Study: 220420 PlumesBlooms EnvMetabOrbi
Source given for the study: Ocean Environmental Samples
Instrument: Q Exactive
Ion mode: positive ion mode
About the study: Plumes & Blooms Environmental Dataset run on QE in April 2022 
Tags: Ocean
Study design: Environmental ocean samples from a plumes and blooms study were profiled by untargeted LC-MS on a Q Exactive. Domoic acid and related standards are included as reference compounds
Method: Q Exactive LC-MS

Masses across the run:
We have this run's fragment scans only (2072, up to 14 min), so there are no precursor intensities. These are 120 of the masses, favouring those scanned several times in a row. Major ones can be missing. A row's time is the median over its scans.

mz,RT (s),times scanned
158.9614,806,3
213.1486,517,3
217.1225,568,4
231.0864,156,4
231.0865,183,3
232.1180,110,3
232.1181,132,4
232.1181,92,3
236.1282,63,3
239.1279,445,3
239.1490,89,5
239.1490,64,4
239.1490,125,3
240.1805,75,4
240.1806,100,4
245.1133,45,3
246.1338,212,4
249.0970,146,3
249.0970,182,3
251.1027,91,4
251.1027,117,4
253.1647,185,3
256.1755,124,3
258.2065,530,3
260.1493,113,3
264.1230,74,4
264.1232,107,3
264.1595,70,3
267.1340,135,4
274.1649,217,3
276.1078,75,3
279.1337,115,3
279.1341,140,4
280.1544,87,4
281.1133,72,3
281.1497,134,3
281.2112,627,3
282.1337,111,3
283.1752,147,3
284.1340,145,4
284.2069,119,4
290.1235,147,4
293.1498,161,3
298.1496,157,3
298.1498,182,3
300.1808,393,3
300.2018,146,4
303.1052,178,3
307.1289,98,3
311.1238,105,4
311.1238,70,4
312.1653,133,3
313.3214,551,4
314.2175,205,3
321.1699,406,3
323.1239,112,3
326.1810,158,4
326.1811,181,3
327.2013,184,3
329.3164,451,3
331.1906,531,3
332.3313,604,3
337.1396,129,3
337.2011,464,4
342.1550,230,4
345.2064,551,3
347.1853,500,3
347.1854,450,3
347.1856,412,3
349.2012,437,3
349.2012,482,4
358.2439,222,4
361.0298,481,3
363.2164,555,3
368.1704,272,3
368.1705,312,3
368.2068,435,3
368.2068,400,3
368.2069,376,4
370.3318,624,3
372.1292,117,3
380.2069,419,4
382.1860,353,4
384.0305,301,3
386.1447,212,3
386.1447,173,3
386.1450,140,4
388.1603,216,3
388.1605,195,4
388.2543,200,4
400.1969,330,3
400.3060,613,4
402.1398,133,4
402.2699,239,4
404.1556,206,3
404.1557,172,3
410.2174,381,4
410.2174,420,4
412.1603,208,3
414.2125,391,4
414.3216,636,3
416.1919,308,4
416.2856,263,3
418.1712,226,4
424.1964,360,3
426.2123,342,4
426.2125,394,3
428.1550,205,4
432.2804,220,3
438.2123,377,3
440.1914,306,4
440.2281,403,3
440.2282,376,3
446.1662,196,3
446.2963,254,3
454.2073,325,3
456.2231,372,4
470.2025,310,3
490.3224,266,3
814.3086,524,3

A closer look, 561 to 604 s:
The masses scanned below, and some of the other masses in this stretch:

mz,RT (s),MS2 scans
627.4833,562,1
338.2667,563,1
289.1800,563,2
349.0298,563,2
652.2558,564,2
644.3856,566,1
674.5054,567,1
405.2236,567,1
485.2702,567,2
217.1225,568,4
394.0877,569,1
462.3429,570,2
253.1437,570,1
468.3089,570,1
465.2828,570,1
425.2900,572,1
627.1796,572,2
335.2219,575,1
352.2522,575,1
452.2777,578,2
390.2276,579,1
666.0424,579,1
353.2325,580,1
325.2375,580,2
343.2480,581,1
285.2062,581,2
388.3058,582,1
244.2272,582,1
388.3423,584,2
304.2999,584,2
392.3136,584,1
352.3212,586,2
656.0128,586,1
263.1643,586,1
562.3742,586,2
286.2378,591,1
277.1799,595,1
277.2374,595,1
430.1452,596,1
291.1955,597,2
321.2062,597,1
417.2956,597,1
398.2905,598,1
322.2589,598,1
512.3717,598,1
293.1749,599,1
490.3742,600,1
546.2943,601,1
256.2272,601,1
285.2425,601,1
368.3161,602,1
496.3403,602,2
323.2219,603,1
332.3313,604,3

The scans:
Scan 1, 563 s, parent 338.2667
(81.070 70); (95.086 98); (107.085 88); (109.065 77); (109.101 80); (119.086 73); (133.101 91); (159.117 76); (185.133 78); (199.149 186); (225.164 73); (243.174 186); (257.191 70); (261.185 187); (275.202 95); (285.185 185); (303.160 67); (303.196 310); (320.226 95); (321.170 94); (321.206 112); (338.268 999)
Best ion formula, uncertain: C18H37NNaO3+. This ion alone may not settle the call. Some main peaks are unassigned, so the spectrum may be mixed.

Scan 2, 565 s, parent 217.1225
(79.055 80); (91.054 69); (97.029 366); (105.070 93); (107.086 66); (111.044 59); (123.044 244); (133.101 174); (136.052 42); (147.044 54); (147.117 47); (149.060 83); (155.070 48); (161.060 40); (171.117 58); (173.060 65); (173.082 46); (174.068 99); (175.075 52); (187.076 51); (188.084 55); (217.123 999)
The ion is C14H17O2+. (p = 1.00).
Annotated peaks: m/z 79.055 C6H7+ (loss of C8H10O2); m/z 91.054 C7H7+ (loss of C7H10O2); m/z 97.029 C5H5O2+ (loss of C9H12); m/z 105.070 C8H9+ (loss of C6H8O2); m/z 107.086 C8H11+ (loss of C6H6O2); m/z 111.044 C6H7O2+ (loss of C8H10); m/z 123.044 C7H7O2+ (loss of C7H10); m/z 133.101 C10H13+ (loss of C4H4O2); m/z 136.052 C8H8O2+•; m/z 147.044 C9H7O2+ (loss of C5H10); m/z 147.117 C11H15+ (loss of C3H2O2); m/z 149.060 C9H9O2+ (loss of C5H8); m/z 161.060 C10H9O2+ (loss of C4H8); m/z 171.117 C13H15+ (loss of CH2O2); m/z 173.060 C11H9O2+ (loss of C3H8); m/z 174.068 C11H10O2+•; m/z 175.075 C11H11O2+ (loss of C3H6); m/z 187.076 C12H11O2+ (loss of C2H6); m/z 188.084 C12H12O2+•; m/z 217.123 C14H17O2+ (precursor)

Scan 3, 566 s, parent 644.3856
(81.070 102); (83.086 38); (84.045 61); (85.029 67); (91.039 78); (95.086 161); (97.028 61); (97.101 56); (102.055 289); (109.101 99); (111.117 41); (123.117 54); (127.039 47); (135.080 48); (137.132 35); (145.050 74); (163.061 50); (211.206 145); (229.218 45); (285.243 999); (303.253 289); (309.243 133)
The ion is C29H58NO14+. (p = 0.99). Likely class: Glycerolipids.
Annotated peaks: m/z 81.070 C6H9+; m/z 85.029 C4H5O2+; m/z 91.039 C3H7O3+; m/z 95.086 C7H11+; m/z 97.028 C5H5O2+; m/z 97.101 C7H13+; m/z 109.101 C8H13+; m/z 111.117 C8H15+; m/z 123.117 C9H15+; m/z 127.039 C6H7O3+; m/z 135.080 C9H11O+; m/z 145.050 C6H9O4+; m/z 163.061 C6H11O5+; m/z 211.206 C14H27O+; m/z 285.243 C17H33O3+; m/z 303.253 C17H35O4+; m/z 309.243 C19H33O3+

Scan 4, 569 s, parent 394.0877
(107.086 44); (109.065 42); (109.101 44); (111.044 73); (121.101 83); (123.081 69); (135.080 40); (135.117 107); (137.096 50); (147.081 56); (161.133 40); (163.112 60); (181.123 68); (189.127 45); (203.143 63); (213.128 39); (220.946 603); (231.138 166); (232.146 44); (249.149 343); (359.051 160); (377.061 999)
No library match. Formula candidates: C19H21ClNO4S+ 0.26. Neutral losses: NH3 to 377.061, H2O + NH3 to 359.051. Small ions: 163.112 C11H15O+, 135.117 C10H15+, 123.081 C8H11O+, 121.101 C9H13+, 111.044 C6H7O2+.

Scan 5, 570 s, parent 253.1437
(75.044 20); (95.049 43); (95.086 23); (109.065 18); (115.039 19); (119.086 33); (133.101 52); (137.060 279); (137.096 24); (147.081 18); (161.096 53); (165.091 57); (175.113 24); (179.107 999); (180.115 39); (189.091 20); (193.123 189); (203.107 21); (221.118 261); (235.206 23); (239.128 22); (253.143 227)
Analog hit: Methyl jasmonate | CCC=CCC1C(=O)CCC1CC(=O)OC | [M+H-H2O]+ | delta +46.0055 | +CH2O2. Ion formula C14H21O4+. The scaffold is a hypothesis.
Annotated peaks: m/z 119.086 C9H11+ (loss of C5H10O4); m/z 133.101 C10H13+ (loss of C4H8O4); m/z 137.060 C8H9O2+ (loss of C6H12O2); m/z 165.091 C10H13O2+ (loss of C4H8O2); m/z 175.113 C12H15O+ (loss of C2H6O3); m/z 179.107 C11H15O2+ (loss of C3H6O2); m/z 193.123 C12H17O2+ (loss of C2H4O2); m/z 203.107 C13H15O2+; m/z 221.118 C13H17O3+ (loss of CH4O); m/z 253.143 C14H21O4+ (precursor)

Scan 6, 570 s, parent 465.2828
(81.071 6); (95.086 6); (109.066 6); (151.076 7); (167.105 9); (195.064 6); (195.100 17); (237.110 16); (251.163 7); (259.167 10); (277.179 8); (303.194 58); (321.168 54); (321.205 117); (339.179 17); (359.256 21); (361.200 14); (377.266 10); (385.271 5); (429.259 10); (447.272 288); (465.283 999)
Likely formula C24H42O7 ([M+Na]+, ion C24H42NaO7+). (p = 0.98).
Annotated peaks: m/z 195.100 C9H16NaO3+; m/z 237.110 C11H18NaO4+; m/z 303.194 C17H28NaO3+ (loss of C7H14O4); m/z 321.168 C16H26NaO5+ (loss of C8H16O2); m/z 359.256 C21H36NaO3+ (loss of C3H6O4); m/z 361.200 C19H30NaO5+ (loss of C5H12O2); m/z 447.272 C24H40NaO6+ (loss of H2O); m/z 465.283 C24H42NaO7+ (precursor)

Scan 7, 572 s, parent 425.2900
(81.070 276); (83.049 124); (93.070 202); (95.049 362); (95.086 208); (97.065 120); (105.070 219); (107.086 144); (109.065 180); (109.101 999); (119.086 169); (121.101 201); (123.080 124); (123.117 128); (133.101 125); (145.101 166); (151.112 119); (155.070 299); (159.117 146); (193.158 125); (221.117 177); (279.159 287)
Likely formula C24H40O6 ([M+H]+, ion C24H41O6+). (p = 0.90).
Annotated peaks: m/z 81.070 C6H9+; m/z 83.049 C5H7O+; m/z 93.070 C7H9+; m/z 95.049 C6H7O+; m/z 95.086 C7H11+; m/z 97.065 C6H9O+; m/z 105.070 C8H9+; m/z 107.086 C8H11+; m/z 109.065 C7H9O+; m/z 109.101 C8H13+; m/z 119.086 C9H11+; m/z 121.101 C9H13+; m/z 123.080 C8H11O+; m/z 123.117 C9H15+; m/z 133.101 C10H13+; m/z 145.101 C11H13+; m/z 151.112 C10H15O+; m/z 155.070 C8H11O3+; m/z 159.117 C12H15+; m/z 193.158 C13H21O+; m/z 221.117 C13H17O3+; m/z 279.159 C16H23O4+ (loss of C8H18O2)

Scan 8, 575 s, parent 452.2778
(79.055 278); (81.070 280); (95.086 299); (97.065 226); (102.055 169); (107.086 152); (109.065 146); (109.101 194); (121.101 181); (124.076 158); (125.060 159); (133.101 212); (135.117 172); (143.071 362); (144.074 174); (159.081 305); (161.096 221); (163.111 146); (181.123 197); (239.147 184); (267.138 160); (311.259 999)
lysophosphatidylethanolamine; LPE 16:1; C21H42NO7P; [M+H]+.
Annotated peaks: m/z 79.055 C6H7+; m/z 81.070 C6H9+; m/z 95.086 C7H11+; m/z 97.065 C6H9O+; m/z 102.055 C4H8NO2+; m/z 107.086 C8H11+; m/z 109.065 C7H9O+; m/z 109.101 C8H13+; m/z 121.101 C9H13+; m/z 124.076 C7H10NO+; m/z 125.060 C7H9O2+; m/z 133.101 C10H13+; m/z 135.117 C10H15+; m/z 143.071 C7H11O3+; m/z 159.081 C11H11O+; m/z 161.096 C11H13O+; m/z 163.111 C11H15O+; m/z 181.123 C11H17O2+; m/z 311.259 C19H35O3+ (loss of C2H8NO4P)

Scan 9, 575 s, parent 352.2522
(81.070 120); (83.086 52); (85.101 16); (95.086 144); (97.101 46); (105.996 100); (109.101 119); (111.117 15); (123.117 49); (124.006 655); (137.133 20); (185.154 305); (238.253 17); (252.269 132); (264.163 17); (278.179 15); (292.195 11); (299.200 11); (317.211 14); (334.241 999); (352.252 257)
Likely formula C17H37NO4S ([M+H]+, ion C17H38NO4S+). (p = 0.98). Likely class: Organic sulfonic acids and derivatives.
Annotated peaks: m/z 81.070 C6H9+; m/z 83.086 C6H11+; m/z 95.086 C7H11+; m/z 97.101 C7H13+; m/z 105.996 C2H4NO2S+; m/z 109.101 C8H13+; m/z 123.117 C9H15+; m/z 124.006 C2H6NO3S+; m/z 185.154 C11H21O2+; m/z 252.269 C17H34N+; m/z 334.241 C17H36NO3S+ (loss of H2O); m/z 352.252 C17H38NO4S+ (precursor)

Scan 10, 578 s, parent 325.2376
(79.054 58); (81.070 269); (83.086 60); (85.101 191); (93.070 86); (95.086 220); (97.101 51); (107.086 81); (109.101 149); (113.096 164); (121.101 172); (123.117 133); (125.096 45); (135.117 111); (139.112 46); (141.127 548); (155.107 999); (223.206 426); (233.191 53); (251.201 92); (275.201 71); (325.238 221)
The ion is C19H33O4+. (p = 0.99).
Annotated peaks: m/z 79.054 C6H7+; m/z 81.070 C6H9+; m/z 83.086 C6H11+; m/z 85.101 C6H13+; m/z 93.070 C7H9+; m/z 95.086 C7H11+; m/z 97.101 C7H13+; m/z 107.086 C8H11+; m/z 109.101 C8H13+; m/z 113.096 C7H13O+; m/z 121.101 C9H13+; m/z 123.117 C9H15+; m/z 125.096 C8H13O+; m/z 135.117 C10H15+ (loss of C9H18O4); m/z 139.112 C9H15O+ (loss of C10H18O3); m/z 141.127 C9H17O+ (loss of C10H16O3); m/z 155.107 C9H15O2+ (loss of C10H18O2); m/z 223.206 C15H27O+ (loss of C4H6O3); m/z 233.191 C16H25O+ (loss of C3H8O3); m/z 251.201 C16H27O2+ (loss of C3H6O2); m/z 275.201 C18H27O2+; m/z 325.238 C19H33O4+ (precursor)

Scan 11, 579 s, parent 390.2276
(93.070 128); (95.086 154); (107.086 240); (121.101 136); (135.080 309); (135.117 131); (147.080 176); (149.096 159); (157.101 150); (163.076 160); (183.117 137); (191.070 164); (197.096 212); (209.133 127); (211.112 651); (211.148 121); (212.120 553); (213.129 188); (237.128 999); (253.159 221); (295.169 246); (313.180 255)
Likely formula C22H28O5 ([M+NH4]+, ion C22H32NO5+). (p = 0.93).
Annotated peaks: m/z 93.070 C7H9+; m/z 95.086 C7H11+; m/z 107.086 C8H11+; m/z 121.101 C9H13+; m/z 135.080 C9H11O+; m/z 135.117 C10H15+; m/z 147.080 C10H11O+; m/z 149.096 C10H13O+; m/z 157.101 C12H13+; m/z 163.076 C10H11O2+; m/z 183.117 C14H15+; m/z 191.070 C11H11O3+ (loss of C11H21NO2); m/z 197.096 C14H13O+ (loss of C8H19NO4); m/z 209.133 C16H17+ (loss of C6H15NO5); m/z 211.112 C15H15O+ (loss of C7H17NO4); m/z 211.148 C16H19+ (loss of C6H13NO5); m/z 212.120 C15H16O+•; m/z 213.129 C15H17O+ (loss of C7H15NO4); m/z 253.159 C18H21O+ (loss of C4H11NO4); m/z 295.169 C20H23O2+; m/z 313.180 C20H25O3+ (loss of C2H7NO2)

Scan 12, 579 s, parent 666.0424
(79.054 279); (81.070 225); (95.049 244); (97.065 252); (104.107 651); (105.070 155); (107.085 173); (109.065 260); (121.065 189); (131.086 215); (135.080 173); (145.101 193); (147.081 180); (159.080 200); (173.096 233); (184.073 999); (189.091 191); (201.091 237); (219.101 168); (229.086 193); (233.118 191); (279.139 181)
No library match. Formula candidates: C22H20NO23+ 0.68. Assuming C22H20NO23+: peaks explained: 229.086 C14H13O3+, 219.101 C13H15O3+, 201.091 C13H13O2+, 189.091 C12H13O2+, 173.096 C12H13O+, 159.080 C11H11O+, 147.081 C10H11O+, 145.101 C11H13+, 135.080 C9H11O+, 131.086 C10H11+, 121.065 C8H9O+, 109.065 C7H9O+, 107.085 C8H11+, 105.070 C8H9+, 97.065 C6H9O+, 95.049 C6H7O+, 81.070 C6H9+, 79.054 C6H7+.

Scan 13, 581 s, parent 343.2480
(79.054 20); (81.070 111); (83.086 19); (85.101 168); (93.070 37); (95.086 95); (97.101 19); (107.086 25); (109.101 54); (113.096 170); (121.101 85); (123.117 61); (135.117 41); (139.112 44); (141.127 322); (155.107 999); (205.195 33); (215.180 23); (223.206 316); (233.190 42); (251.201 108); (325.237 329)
Tentatively the lipid MG 16:2;O (C19H34O5, [M+H]+). (p = 0.56).
Annotated peaks: m/z 81.070 C6H9+; m/z 85.101 C6H13+; m/z 95.086 C7H11+; m/z 109.101 C8H13+; m/z 113.096 C7H13O+; m/z 121.101 C9H13+; m/z 123.117 C9H15+; m/z 135.117 C10H15+; m/z 139.112 C9H15O+; m/z 141.127 C9H17O+; m/z 155.107 C9H15O2+ (loss of C10H20O3); m/z 223.206 C15H27O+ (loss of C4H8O4); m/z 233.190 C16H25O+; m/z 251.201 C16H27O2+ (loss of C3H8O3); m/z 325.237 C19H33O4+ (loss of H2O)

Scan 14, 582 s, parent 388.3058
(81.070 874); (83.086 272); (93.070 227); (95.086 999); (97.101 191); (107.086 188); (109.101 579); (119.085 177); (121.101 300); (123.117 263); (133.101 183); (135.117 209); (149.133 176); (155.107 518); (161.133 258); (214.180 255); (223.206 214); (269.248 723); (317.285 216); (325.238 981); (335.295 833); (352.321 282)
Best ion formula, uncertain: C21H42NO5+. (p = 0.88).
Annotated peaks: m/z 81.070 C6H9+; m/z 83.086 C6H11+; m/z 93.070 C7H9+; m/z 95.086 C7H11+; m/z 97.101 C7H13+; m/z 107.086 C8H11+; m/z 109.101 C8H13+; m/z 119.085 C9H11+; m/z 121.101 C9H13+; m/z 123.117 C9H15+; m/z 133.101 C10H13+; m/z 135.117 C10H15+; m/z 149.133 C11H17+; m/z 155.107 C9H15O2+; m/z 161.133 C12H17+; m/z 214.180 C12H24NO2+ (loss of C9H18O3); m/z 223.206 C15H27O+ (loss of C6H15NO4); m/z 269.248 C17H33O2+ (loss of C4H9NO3); m/z 325.238 C19H33O4+

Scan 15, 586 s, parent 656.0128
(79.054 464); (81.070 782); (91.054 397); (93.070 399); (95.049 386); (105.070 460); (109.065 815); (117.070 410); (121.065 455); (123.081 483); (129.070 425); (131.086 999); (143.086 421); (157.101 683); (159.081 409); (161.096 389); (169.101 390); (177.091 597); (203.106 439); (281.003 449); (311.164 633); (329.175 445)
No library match. No formula scored well. Small ions: 169.101 C13H13+, 157.101 C12H13+, 143.086 C11H11+, 131.086 C10H11+, 129.070 C10H9+, 123.081 C8H11O+, 121.065 C8H9O+, 117.070 C9H9+, 109.065 C7H9O+, 105.070 C8H9+, 95.049 C6H7O+, 93.070 C7H9+, 91.054 C7H7+, 81.070 C6H9+, 79.054 C6H7+. Often a marker: 91.054 (benzyl or tropylium); isomers are possible.

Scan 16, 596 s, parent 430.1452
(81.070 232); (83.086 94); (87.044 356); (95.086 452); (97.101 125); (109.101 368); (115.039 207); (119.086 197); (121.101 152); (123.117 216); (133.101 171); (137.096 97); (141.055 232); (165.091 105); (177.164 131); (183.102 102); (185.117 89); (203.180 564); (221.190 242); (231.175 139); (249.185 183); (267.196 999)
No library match. Formula candidates: C20H29ClNO5S+ 0.08. Small ions: 165.091 C10H13O2+, 141.055 C7H9O3+, 137.096 C9H13O+, 133.101 C10H13+, 123.117 C9H15+, 121.101 C9H13+, 119.086 C9H11+, 115.039 C5H7O3+, 109.101 C8H13+, 97.101 C7H13+, 95.086 C7H11+, 87.044 C4H7O2+, 83.086 C6H11+, 81.070 C6H9+.

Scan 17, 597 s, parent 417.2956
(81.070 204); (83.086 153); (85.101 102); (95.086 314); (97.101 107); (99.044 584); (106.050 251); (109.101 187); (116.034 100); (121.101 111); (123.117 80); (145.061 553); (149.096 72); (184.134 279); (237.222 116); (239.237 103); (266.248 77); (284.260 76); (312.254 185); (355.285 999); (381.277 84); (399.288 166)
Likely formula C21H40N2O6 ([M+H]+, ion C21H41N2O6+). (p = 0.88). Likely class: Carboxylic acids and derivatives. This scan alone may not settle the call.
Annotated peaks: m/z 81.070 C6H9+; m/z 83.086 C6H11+; m/z 85.101 C6H13+; m/z 95.086 C7H11+; m/z 97.101 C7H13+; m/z 99.044 C5H7O2+; m/z 106.050 C3H8NO3+; m/z 109.101 C8H13+; m/z 116.034 C4H6NO3+; m/z 121.101 C9H13+; m/z 123.117 C9H15+; m/z 145.061 C5H9N2O3+; m/z 149.096 C10H13O+; m/z 184.134 C10H18NO2+; m/z 237.222 C16H29O+ (loss of C5H12N2O5); m/z 239.237 C16H31O+ (loss of C5H10N2O5); m/z 266.248 C17H32NO+ (loss of C4H9NO5); m/z 284.260 C17H34NO2+ (loss of C4H7NO4); m/z 312.254 C18H34NO3+ (loss of C3H7NO3)
Structure candidates for C21H40N2O6 [M+H]+, most likely first: CCCCCCCCCCCCCC(O)CC(=O)NCC(=O)NC(CO)C(=O)O (in silico) (12%); CC(C)CCCCCCCCCCC(O)CC(=O)NCC(=O)NC(CO)C(=O)O (in silico) (5%); none of these (83%)

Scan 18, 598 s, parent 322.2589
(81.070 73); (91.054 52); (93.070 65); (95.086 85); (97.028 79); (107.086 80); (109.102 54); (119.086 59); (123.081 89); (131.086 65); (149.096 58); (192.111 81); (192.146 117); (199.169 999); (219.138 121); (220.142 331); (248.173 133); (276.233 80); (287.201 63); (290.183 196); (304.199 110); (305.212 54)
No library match. No formula scored well. Small ions: 119.086 C9H11+, 109.102 C8H13+, 107.086 C8H11+, 97.028 C5H5O2+, 95.086 C7H11+, 93.070 C7H9+, 91.054 C7H7+, 81.070 C6H9+.

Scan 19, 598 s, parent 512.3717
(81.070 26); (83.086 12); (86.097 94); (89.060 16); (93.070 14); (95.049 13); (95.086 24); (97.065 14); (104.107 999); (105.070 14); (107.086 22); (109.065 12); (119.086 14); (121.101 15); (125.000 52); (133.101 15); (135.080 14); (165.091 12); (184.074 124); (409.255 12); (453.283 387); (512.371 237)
Likely formula C25H54NO7P ([M+H]+, ion C25H55NO7P+). (p = 0.92). Likely class: Glycerophospholipids.
Annotated peaks: m/z 86.097 C5H12N+; m/z 104.107 C5H14NO+; m/z 125.000 C2H6O4P+; m/z 184.074 C5H15NO4P+; m/z 512.371 C25H55NO7P+ (precursor)
Structure candidates for C25H54NO7P [M+H]+, most likely first: 1-O-(2-methoxyhexadecyl)-glycerol-3-phosphocholine, CCCCCCCCCCCCCCC(COCC(O)COP(=O)([O-])OCC[N+](C)(C)C)OC (24%); none of these (76%)

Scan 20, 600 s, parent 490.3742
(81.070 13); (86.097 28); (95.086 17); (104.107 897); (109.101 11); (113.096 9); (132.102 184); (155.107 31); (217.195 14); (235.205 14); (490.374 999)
The ion is C26H52NO7+. (p = 0.99).
Annotated peaks: m/z 104.107 C5H14NO+; m/z 132.102 C6H14NO2+; m/z 490.374 C26H52NO7+ (precursor)

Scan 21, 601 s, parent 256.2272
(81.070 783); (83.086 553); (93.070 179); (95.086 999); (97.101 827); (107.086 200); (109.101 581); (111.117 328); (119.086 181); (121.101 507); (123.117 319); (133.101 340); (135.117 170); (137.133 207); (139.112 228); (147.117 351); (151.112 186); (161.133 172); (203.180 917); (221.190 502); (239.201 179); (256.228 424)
The ion is C15H30NO2+. (p = 0.99).
Annotated peaks: m/z 81.070 C6H9+ (loss of C9H21NO2); m/z 83.086 C6H11+ (loss of C9H19NO2); m/z 93.070 C7H9+; m/z 95.086 C7H11+ (loss of C8H19NO2); m/z 97.101 C7H13+ (loss of C8H17NO2); m/z 107.086 C8H11+; m/z 109.101 C8H13+ (loss of C7H17NO2); m/z 111.117 C8H15+ (loss of C7H15NO2); m/z 119.086 C9H11+; m/z 121.101 C9H13+; m/z 123.117 C9H15+ (loss of C6H15NO2); m/z 133.101 C10H13+; m/z 135.117 C10H15+; m/z 137.133 C10H17+ (loss of C5H13NO2); m/z 139.112 C9H15O+ (loss of C6H15NO); m/z 161.133 C12H17+; m/z 203.180 C15H23+ (loss of 2 H2O + NH3); m/z 221.190 C15H25O+ (loss of H2O + NH3); m/z 239.201 C15H27O2+ (loss of NH3); m/z 256.228 C15H30NO2+ (precursor)

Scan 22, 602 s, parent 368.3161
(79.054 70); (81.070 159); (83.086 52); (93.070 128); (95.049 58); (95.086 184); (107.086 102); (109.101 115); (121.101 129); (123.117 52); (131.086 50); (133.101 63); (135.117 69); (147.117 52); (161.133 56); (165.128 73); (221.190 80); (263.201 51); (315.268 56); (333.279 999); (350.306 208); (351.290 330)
The ion is C22H42NO3+. (p = 1.00).
Annotated peaks: m/z 79.054 C6H7+; m/z 81.070 C6H9+; m/z 83.086 C6H11+; m/z 93.070 C7H9+; m/z 95.049 C6H7O+; m/z 95.086 C7H11+; m/z 107.086 C8H11+; m/z 109.101 C8H13+; m/z 121.101 C9H13+; m/z 123.117 C9H15+; m/z 131.086 C10H11+; m/z 133.101 C10H13+; m/z 135.117 C10H15+; m/z 147.117 C11H15+; m/z 161.133 C12H17+; m/z 165.128 C11H17O+; m/z 221.190 C15H25O+ (loss of C7H17NO2); m/z 315.268 C22H35O+ (loss of 2 H2O + NH3); m/z 333.279 C22H37O2+ (loss of H2O + NH3); m/z 350.306 C22H40NO2+ (loss of H2O); m/z 351.290 C22H39O3+ (loss of NH3)

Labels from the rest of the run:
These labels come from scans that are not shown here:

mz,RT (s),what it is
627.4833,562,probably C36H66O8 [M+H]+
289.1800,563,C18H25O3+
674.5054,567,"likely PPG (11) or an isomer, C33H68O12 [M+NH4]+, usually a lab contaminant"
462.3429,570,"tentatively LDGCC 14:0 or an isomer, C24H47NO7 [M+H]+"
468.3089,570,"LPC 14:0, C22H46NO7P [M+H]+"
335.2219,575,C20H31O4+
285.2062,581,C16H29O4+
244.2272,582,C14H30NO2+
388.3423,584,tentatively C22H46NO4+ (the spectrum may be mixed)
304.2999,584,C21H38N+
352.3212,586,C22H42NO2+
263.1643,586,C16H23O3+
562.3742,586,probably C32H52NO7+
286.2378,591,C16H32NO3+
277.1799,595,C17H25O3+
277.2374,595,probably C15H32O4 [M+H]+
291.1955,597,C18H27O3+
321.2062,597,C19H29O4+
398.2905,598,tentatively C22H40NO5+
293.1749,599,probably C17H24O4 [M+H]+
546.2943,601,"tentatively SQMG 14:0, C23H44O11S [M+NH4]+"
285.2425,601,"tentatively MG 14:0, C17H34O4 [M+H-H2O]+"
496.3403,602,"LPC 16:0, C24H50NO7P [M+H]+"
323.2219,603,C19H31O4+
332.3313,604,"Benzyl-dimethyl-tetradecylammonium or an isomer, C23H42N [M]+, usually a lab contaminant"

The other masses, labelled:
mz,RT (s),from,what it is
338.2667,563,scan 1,tentatively C18H37NNaO3+ (the spectrum may be mixed)
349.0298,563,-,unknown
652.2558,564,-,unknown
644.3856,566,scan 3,C29H58NO14+
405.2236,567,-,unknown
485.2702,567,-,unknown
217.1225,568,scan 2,C14H17O2+
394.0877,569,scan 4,unknown
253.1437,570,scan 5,C14H21O4+
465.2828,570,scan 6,probably C24H42O7 [M+Na]+
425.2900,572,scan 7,probably C24H40O6 [M+H]+
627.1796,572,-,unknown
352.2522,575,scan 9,probably C17H37NO4S [M+H]+
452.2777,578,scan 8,"LPE 16:1, C21H42NO7P [M+H]+"
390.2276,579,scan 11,probably C22H28O5 [M+NH4]+
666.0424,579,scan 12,unknown
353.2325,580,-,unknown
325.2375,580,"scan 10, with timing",probably [M+H-H2O]+ of the molecule that gives 343.2480 (tentatively MG 16:2;O)
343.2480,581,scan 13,"tentatively MG 16:2;O, C19H34O5 [M+H]+"
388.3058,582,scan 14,tentatively C21H42NO5+
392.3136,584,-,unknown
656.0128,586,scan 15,unknown
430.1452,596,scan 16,unknown
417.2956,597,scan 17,probably C21H40N2O6 [M+H]+
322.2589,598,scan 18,unknown
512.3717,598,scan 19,probably C25H54NO7P [M+H]+
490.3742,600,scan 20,C26H52NO7+
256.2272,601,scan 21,C15H30NO2+
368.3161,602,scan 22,C22H42NO3+

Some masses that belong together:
- At 581 s, 2 masses probably come from one molecule, tentatively MG 16:2;O (C19H34O5): 343.2480 [M+H]+ and 325.2375 [M+H-H2O]+.